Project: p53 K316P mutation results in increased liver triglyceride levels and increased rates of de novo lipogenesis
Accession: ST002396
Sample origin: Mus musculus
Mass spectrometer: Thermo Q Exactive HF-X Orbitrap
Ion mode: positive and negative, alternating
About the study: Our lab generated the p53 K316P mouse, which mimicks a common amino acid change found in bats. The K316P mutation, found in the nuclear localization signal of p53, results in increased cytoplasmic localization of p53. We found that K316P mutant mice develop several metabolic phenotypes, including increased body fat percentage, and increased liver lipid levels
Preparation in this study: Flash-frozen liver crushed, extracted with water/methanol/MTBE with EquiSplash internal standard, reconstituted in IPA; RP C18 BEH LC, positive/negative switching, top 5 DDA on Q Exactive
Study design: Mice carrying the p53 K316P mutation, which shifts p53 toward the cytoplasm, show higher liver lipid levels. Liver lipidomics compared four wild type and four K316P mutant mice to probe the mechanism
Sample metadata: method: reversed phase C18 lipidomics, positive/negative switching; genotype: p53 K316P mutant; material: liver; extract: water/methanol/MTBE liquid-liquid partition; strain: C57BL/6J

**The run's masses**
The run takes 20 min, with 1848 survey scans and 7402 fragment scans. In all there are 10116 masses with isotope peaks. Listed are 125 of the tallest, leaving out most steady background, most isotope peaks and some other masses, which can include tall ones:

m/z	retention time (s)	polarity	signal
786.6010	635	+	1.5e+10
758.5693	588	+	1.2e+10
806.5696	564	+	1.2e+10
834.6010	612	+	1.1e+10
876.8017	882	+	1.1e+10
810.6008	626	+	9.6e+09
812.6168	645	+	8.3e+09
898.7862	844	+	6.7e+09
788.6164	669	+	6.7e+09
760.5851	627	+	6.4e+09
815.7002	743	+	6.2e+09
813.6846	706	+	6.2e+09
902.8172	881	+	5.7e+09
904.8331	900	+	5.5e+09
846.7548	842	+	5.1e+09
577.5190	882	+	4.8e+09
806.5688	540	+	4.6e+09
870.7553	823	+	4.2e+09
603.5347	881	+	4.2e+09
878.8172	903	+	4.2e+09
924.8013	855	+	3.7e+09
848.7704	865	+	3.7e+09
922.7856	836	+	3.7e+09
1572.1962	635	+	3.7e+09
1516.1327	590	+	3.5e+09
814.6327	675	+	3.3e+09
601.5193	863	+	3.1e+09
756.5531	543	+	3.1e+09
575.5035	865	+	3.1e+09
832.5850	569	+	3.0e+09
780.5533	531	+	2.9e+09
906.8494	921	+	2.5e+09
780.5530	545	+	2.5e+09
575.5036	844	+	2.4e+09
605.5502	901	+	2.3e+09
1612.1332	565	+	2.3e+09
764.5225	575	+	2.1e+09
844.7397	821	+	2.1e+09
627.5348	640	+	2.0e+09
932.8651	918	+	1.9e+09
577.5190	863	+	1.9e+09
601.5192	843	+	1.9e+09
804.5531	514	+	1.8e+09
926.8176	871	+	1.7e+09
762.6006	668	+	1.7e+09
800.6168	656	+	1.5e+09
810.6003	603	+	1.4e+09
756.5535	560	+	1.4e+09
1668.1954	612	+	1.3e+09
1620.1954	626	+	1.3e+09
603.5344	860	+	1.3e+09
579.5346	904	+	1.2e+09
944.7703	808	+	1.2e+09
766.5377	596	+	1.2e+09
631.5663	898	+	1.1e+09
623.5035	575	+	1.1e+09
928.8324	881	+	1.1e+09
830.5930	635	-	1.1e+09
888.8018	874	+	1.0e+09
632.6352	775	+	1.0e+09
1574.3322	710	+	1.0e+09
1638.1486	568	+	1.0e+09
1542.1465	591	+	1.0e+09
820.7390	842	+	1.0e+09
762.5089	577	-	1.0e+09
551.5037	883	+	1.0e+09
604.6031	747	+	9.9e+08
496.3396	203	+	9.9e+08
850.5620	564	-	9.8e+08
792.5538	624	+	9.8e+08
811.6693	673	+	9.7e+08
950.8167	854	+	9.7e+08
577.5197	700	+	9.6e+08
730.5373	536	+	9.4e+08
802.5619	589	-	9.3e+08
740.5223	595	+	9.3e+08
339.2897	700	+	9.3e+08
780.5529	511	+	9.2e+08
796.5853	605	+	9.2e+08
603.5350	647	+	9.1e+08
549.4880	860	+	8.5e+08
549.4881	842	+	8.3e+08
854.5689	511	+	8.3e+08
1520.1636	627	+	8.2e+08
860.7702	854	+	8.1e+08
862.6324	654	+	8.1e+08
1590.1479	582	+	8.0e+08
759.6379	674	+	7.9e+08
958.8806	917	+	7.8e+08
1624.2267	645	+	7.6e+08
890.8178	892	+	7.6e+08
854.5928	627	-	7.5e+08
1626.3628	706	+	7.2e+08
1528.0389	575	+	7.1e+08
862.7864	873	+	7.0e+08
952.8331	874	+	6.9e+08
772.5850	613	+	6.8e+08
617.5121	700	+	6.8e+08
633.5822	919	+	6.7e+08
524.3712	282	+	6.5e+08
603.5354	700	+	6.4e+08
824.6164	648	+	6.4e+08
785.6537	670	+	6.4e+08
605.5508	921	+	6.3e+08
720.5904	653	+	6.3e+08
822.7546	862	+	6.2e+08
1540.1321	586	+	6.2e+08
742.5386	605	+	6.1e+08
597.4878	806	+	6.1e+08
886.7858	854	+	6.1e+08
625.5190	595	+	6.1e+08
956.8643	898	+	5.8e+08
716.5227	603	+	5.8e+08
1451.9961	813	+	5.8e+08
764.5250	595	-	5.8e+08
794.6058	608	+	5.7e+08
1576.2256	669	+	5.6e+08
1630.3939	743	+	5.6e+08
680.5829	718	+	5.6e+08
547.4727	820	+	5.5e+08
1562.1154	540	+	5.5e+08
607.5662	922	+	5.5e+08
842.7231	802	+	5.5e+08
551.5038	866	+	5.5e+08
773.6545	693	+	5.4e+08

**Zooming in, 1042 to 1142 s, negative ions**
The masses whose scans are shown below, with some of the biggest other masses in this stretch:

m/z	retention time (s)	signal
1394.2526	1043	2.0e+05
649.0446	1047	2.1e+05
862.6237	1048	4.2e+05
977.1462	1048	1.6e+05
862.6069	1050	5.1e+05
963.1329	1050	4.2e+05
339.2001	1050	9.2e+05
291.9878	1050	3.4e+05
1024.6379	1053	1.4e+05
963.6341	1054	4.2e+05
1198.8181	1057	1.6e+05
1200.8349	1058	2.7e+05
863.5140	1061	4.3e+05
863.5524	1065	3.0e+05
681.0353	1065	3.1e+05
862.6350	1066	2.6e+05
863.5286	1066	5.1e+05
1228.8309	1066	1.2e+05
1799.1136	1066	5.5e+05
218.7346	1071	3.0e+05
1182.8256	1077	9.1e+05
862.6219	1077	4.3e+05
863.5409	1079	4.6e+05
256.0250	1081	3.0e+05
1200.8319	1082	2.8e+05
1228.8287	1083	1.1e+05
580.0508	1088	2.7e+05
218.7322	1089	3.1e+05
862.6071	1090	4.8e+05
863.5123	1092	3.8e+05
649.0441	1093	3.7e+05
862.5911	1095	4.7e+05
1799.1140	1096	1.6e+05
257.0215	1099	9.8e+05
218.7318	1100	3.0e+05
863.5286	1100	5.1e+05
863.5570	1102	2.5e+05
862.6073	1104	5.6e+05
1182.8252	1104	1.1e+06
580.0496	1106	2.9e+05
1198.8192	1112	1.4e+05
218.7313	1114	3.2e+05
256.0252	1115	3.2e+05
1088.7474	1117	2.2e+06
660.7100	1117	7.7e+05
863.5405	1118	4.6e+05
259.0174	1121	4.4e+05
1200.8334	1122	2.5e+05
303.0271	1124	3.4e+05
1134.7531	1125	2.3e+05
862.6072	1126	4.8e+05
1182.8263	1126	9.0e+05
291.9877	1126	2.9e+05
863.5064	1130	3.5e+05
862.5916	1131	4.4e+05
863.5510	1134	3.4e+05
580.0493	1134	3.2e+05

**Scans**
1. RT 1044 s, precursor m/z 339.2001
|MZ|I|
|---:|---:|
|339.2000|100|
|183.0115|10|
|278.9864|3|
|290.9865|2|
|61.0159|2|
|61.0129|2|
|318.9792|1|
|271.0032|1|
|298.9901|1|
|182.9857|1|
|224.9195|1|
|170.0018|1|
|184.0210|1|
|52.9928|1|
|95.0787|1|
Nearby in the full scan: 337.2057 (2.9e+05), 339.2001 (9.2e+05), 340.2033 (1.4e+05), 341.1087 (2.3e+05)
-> C19H31O3S-; most likely C19H32O3S as [M-H]-. No structure assigned.

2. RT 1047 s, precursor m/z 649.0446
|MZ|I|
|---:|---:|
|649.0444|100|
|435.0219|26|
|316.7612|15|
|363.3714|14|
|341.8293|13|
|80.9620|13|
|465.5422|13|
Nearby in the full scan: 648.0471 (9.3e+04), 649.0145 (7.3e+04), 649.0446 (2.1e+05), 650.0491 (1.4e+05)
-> Reads as inorganic or metal-containing ion.

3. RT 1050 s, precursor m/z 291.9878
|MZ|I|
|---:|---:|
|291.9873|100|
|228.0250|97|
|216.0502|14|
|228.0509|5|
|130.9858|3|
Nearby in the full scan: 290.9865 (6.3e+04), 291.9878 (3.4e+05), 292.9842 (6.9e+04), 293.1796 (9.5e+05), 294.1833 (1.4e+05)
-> The ion is C8H4F6NO2S-. This scan alone may not settle the call.

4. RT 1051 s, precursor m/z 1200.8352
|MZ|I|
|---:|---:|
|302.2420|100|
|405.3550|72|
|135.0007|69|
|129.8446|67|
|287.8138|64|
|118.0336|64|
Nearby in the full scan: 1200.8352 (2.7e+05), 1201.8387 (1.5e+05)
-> Tentative composition C62H110N11O12-. Much of the strong signal is not assigned to this ion.

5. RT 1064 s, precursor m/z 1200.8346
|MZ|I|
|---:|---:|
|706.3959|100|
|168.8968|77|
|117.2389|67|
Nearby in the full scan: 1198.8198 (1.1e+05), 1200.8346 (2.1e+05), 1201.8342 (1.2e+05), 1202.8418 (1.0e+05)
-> Tentative composition C62H110N11O12-. This scan alone may not settle the call. Much of the strong signal is not assigned to this ion.

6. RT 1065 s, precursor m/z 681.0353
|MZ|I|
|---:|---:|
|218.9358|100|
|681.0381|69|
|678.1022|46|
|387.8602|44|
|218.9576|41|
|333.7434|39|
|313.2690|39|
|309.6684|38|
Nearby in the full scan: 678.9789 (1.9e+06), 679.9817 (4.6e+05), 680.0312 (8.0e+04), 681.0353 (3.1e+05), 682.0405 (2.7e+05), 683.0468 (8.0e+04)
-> Reads as inorganic or metal-containing ion.

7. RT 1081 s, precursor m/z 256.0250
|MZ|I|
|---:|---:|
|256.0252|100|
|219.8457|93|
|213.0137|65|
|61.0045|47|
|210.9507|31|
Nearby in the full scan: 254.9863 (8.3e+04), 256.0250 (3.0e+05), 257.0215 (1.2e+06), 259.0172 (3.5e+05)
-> Reads as inorganic or metal-containing ion. This scan alone may not settle the call.

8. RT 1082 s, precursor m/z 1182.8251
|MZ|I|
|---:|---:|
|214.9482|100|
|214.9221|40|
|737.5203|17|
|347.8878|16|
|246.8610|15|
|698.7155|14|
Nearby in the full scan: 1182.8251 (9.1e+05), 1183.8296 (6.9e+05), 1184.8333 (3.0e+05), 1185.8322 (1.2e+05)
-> Tentative composition C62H108N11O11-. This ion alone may not settle the call. Much of the strong signal is not assigned to this ion.

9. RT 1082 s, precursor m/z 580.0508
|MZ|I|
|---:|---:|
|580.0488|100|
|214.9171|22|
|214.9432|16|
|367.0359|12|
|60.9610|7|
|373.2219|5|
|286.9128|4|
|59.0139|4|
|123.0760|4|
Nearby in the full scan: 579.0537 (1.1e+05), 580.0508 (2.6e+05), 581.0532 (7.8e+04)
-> Reads as inorganic or metal-containing ion.

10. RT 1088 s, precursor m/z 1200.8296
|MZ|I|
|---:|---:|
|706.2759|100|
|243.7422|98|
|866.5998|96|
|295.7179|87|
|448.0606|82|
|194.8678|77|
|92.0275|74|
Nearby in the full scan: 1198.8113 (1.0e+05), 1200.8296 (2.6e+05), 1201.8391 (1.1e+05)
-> Tentative composition C62H110N11O12-. This scan alone may not settle the call.

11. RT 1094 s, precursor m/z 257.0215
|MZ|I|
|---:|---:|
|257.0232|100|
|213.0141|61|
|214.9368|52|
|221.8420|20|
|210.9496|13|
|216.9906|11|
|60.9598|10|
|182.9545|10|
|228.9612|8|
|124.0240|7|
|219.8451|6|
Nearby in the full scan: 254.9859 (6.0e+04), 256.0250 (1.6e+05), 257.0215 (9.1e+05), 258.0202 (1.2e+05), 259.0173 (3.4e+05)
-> Likely nickel adduct ion: NiC6H16N2O3Cl-. This scan alone may not settle the call.

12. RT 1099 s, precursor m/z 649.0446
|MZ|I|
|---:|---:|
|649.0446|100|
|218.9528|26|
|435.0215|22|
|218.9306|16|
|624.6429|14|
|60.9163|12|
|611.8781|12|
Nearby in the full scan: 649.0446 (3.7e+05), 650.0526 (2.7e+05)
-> Reads as inorganic or metal-containing ion.

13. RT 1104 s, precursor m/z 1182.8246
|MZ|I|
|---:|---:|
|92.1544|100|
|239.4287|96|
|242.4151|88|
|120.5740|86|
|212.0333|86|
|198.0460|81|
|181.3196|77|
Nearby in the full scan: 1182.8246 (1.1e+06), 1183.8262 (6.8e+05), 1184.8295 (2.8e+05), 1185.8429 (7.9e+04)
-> Tentative composition C62H108N11O11-. This ion alone may not settle the call. Much of the strong signal is not assigned to this ion.

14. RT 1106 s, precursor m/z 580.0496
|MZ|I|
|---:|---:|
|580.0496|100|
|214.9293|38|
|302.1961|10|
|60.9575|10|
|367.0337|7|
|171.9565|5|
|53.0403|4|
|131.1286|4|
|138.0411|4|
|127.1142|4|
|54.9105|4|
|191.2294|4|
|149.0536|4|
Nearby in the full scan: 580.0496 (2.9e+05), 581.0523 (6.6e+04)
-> Reads as inorganic or metal-containing ion. This scan alone may not settle the call.

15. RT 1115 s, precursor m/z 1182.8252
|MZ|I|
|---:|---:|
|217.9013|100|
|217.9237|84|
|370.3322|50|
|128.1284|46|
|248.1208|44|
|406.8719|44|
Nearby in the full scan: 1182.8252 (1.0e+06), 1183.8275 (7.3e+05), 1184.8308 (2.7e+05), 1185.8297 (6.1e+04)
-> Tentative composition C62H108N11O11-. This ion alone may not settle the call. Much of the strong signal is not assigned to this ion.

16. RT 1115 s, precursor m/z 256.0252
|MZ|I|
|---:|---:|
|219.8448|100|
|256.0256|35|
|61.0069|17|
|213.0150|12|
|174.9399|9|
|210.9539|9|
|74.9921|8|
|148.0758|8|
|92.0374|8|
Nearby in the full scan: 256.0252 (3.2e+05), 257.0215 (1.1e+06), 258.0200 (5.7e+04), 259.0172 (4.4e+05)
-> Reads as inorganic or metal-containing ion. This scan alone may not settle the call.

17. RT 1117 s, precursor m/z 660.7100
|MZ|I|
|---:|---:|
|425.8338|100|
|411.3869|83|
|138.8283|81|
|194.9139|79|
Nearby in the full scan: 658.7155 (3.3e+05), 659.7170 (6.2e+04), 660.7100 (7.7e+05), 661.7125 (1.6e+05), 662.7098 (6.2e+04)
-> Reads as inorganic or metal-containing ion.

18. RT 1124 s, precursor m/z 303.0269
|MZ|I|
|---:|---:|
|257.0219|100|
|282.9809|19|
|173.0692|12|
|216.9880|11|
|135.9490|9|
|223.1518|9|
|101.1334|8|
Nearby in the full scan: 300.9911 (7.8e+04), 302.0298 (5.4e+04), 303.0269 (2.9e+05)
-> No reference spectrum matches. No formula scored well. Losses from the precursor: CH2O2 to 257.0219. By mass alone: 101.1334 C7H17-.

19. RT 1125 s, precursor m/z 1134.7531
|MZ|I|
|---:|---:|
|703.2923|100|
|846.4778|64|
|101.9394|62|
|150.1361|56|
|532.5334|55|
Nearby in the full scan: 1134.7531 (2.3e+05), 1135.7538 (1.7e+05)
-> Tentative composition C56H100N11O13-. This ion alone may not settle the call.
Peak formulas, by exact mass: 703.2923 C25H41N11O13-•

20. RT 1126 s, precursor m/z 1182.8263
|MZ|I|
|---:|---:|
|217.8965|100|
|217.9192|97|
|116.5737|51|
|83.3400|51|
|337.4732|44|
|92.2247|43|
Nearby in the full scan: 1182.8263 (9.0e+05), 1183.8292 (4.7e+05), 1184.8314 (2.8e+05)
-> Tentative composition C62H108N11O11-. This ion alone may not settle the call. Much of the strong signal is not assigned to this ion.

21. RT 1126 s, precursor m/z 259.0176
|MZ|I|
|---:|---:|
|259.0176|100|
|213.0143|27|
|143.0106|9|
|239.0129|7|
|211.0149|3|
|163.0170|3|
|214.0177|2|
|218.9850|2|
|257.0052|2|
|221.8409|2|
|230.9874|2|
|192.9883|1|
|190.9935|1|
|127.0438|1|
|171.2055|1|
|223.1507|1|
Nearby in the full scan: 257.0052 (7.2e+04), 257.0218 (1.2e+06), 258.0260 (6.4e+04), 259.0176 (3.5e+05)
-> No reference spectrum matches. No formula scored well. Losses from the precursor: HF to 239.0129, CH4S to 211.0149.

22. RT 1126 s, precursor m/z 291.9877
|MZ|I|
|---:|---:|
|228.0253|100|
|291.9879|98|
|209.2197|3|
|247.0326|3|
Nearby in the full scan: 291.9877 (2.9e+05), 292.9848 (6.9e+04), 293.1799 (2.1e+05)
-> Tentative composition C8H4F6NO2S-.
Peak formulas, by exact mass: 291.9879 C8H4F6NO2S- precursor; 228.0253 C8H4F6N- (O2S lost)
Chance of each structure for C8H5F6NO2S [M-H]-: 35% 3,5-bis(trifluoromethyl)benzenesulfonamide, NS(=O)(=O)c1cc(C(F)(F)F)cc(C(F)(F)F)c1; 65% not listed

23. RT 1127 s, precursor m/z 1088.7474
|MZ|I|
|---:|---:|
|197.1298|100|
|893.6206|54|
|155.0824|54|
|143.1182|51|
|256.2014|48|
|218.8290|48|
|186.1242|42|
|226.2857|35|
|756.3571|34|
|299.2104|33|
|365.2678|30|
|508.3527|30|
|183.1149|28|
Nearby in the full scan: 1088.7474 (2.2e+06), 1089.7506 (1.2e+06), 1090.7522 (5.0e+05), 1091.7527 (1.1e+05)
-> Tentative composition C55H98N11O11-. This scan alone may not settle the call.
Peak formulas, by exact mass: 893.6206 C44H81N10O9-; 299.2104 C14H27N4O3-; 256.2014 C9H22N9-; 197.1298 C10H17N2O2-; 183.1149 C9H15N2O2-; 155.0824 C7H11N2O2-
Chance of each structure for C55H99N11O11 [M-H]-: 10% CCC1NC(=O)CN(C)C(=O)C(C(C)C)N(C)C(=O)C(CC(C)C)N(C)C(=O)C(CC(C)C)N(C)C(=O)C(C)NC(=O)C(C)NC(=O)C(CC(C)C)N(C)C(=O)C(C(C)C)NC(=O)C(CC(C)C)N(C)C(=O)CN(C)C1=O; 90% not listed

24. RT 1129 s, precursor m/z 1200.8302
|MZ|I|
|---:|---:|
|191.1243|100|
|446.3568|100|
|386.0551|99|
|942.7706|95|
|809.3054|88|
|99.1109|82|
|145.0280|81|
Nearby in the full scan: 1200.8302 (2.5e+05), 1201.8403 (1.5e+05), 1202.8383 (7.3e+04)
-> Tentative composition C62H110N11O12-. This scan alone may not settle the call.
Peak formulas, by exact mass: 446.3568 C30H44N3-

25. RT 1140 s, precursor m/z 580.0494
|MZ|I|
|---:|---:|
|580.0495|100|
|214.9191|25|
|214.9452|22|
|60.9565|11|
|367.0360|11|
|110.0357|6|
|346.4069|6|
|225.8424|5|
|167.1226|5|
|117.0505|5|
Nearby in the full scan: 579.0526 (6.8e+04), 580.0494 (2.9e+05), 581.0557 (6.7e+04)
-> Reads as inorganic or metal-containing ion.

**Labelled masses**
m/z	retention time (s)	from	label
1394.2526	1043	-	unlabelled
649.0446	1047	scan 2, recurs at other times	probably an inorganic or metal-containing ion (perhaps background, or a peak's tail)
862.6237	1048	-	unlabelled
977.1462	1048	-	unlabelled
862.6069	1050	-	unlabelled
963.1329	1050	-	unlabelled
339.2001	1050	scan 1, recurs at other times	probably C19H32O3S [M-H]- (perhaps background, or a peak's tail)
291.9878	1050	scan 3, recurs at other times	probably C8H4F6NO2S- (perhaps background, or a peak's tail)
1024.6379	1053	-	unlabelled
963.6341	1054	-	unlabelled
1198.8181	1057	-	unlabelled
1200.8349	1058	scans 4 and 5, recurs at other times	tentatively C62H110N11O12- (the spectrum may be mixed) (perhaps background, or a peak's tail)
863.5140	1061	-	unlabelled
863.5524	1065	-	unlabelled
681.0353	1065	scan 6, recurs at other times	probably an inorganic or metal-containing ion (perhaps background, or a peak's tail)
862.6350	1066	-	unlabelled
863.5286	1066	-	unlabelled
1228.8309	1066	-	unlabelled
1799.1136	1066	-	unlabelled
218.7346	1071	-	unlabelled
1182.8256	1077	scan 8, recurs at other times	tentatively C62H108N11O11- (the spectrum may be mixed) (perhaps background, or a peak's tail)
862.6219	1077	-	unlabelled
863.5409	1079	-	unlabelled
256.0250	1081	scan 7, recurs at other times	probably an inorganic or metal-containing ion (perhaps background, or a peak's tail)
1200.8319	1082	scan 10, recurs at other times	tentatively C62H110N11O12- (perhaps background, or a peak's tail)
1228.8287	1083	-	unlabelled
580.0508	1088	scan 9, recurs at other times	probably an inorganic or metal-containing ion (perhaps background, or a peak's tail)
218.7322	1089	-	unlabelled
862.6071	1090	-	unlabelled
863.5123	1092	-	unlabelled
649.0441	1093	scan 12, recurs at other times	probably an inorganic or metal-containing ion (perhaps background, or a peak's tail)
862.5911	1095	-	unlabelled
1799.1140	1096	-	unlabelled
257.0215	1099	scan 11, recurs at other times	probably a nickel adduct ion (perhaps background, or a peak's tail)
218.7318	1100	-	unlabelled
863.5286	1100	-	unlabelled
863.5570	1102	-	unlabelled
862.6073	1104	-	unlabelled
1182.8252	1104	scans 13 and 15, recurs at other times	tentatively C62H108N11O11- (the spectrum may be mixed) (perhaps background, or a peak's tail)
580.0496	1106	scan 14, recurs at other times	probably an inorganic or metal-containing ion (perhaps background, or a peak's tail)
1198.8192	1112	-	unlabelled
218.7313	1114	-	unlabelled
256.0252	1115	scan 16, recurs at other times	probably an inorganic or metal-containing ion (perhaps background, or a peak's tail)
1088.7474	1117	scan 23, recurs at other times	tentatively C55H98N11O11- (perhaps background, or a peak's tail)
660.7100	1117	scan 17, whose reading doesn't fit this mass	unlabelled
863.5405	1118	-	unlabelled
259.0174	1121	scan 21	unlabelled
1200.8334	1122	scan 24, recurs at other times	tentatively C62H110N11O12- (perhaps background, or a peak's tail)
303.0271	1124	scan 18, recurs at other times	unlabelled (perhaps background, or a peak's tail)
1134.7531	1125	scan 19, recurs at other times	tentatively C56H100N11O13- (perhaps background, or a peak's tail)
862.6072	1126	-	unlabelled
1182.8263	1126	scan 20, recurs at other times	tentatively C62H108N11O11- (the spectrum may be mixed) (perhaps background, or a peak's tail)
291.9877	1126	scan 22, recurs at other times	tentatively C8H4F6NO2S- (perhaps background, or a peak's tail)
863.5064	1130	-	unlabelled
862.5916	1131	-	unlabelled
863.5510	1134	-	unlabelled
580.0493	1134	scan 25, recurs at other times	probably an inorganic or metal-containing ion (perhaps background, or a peak's tail)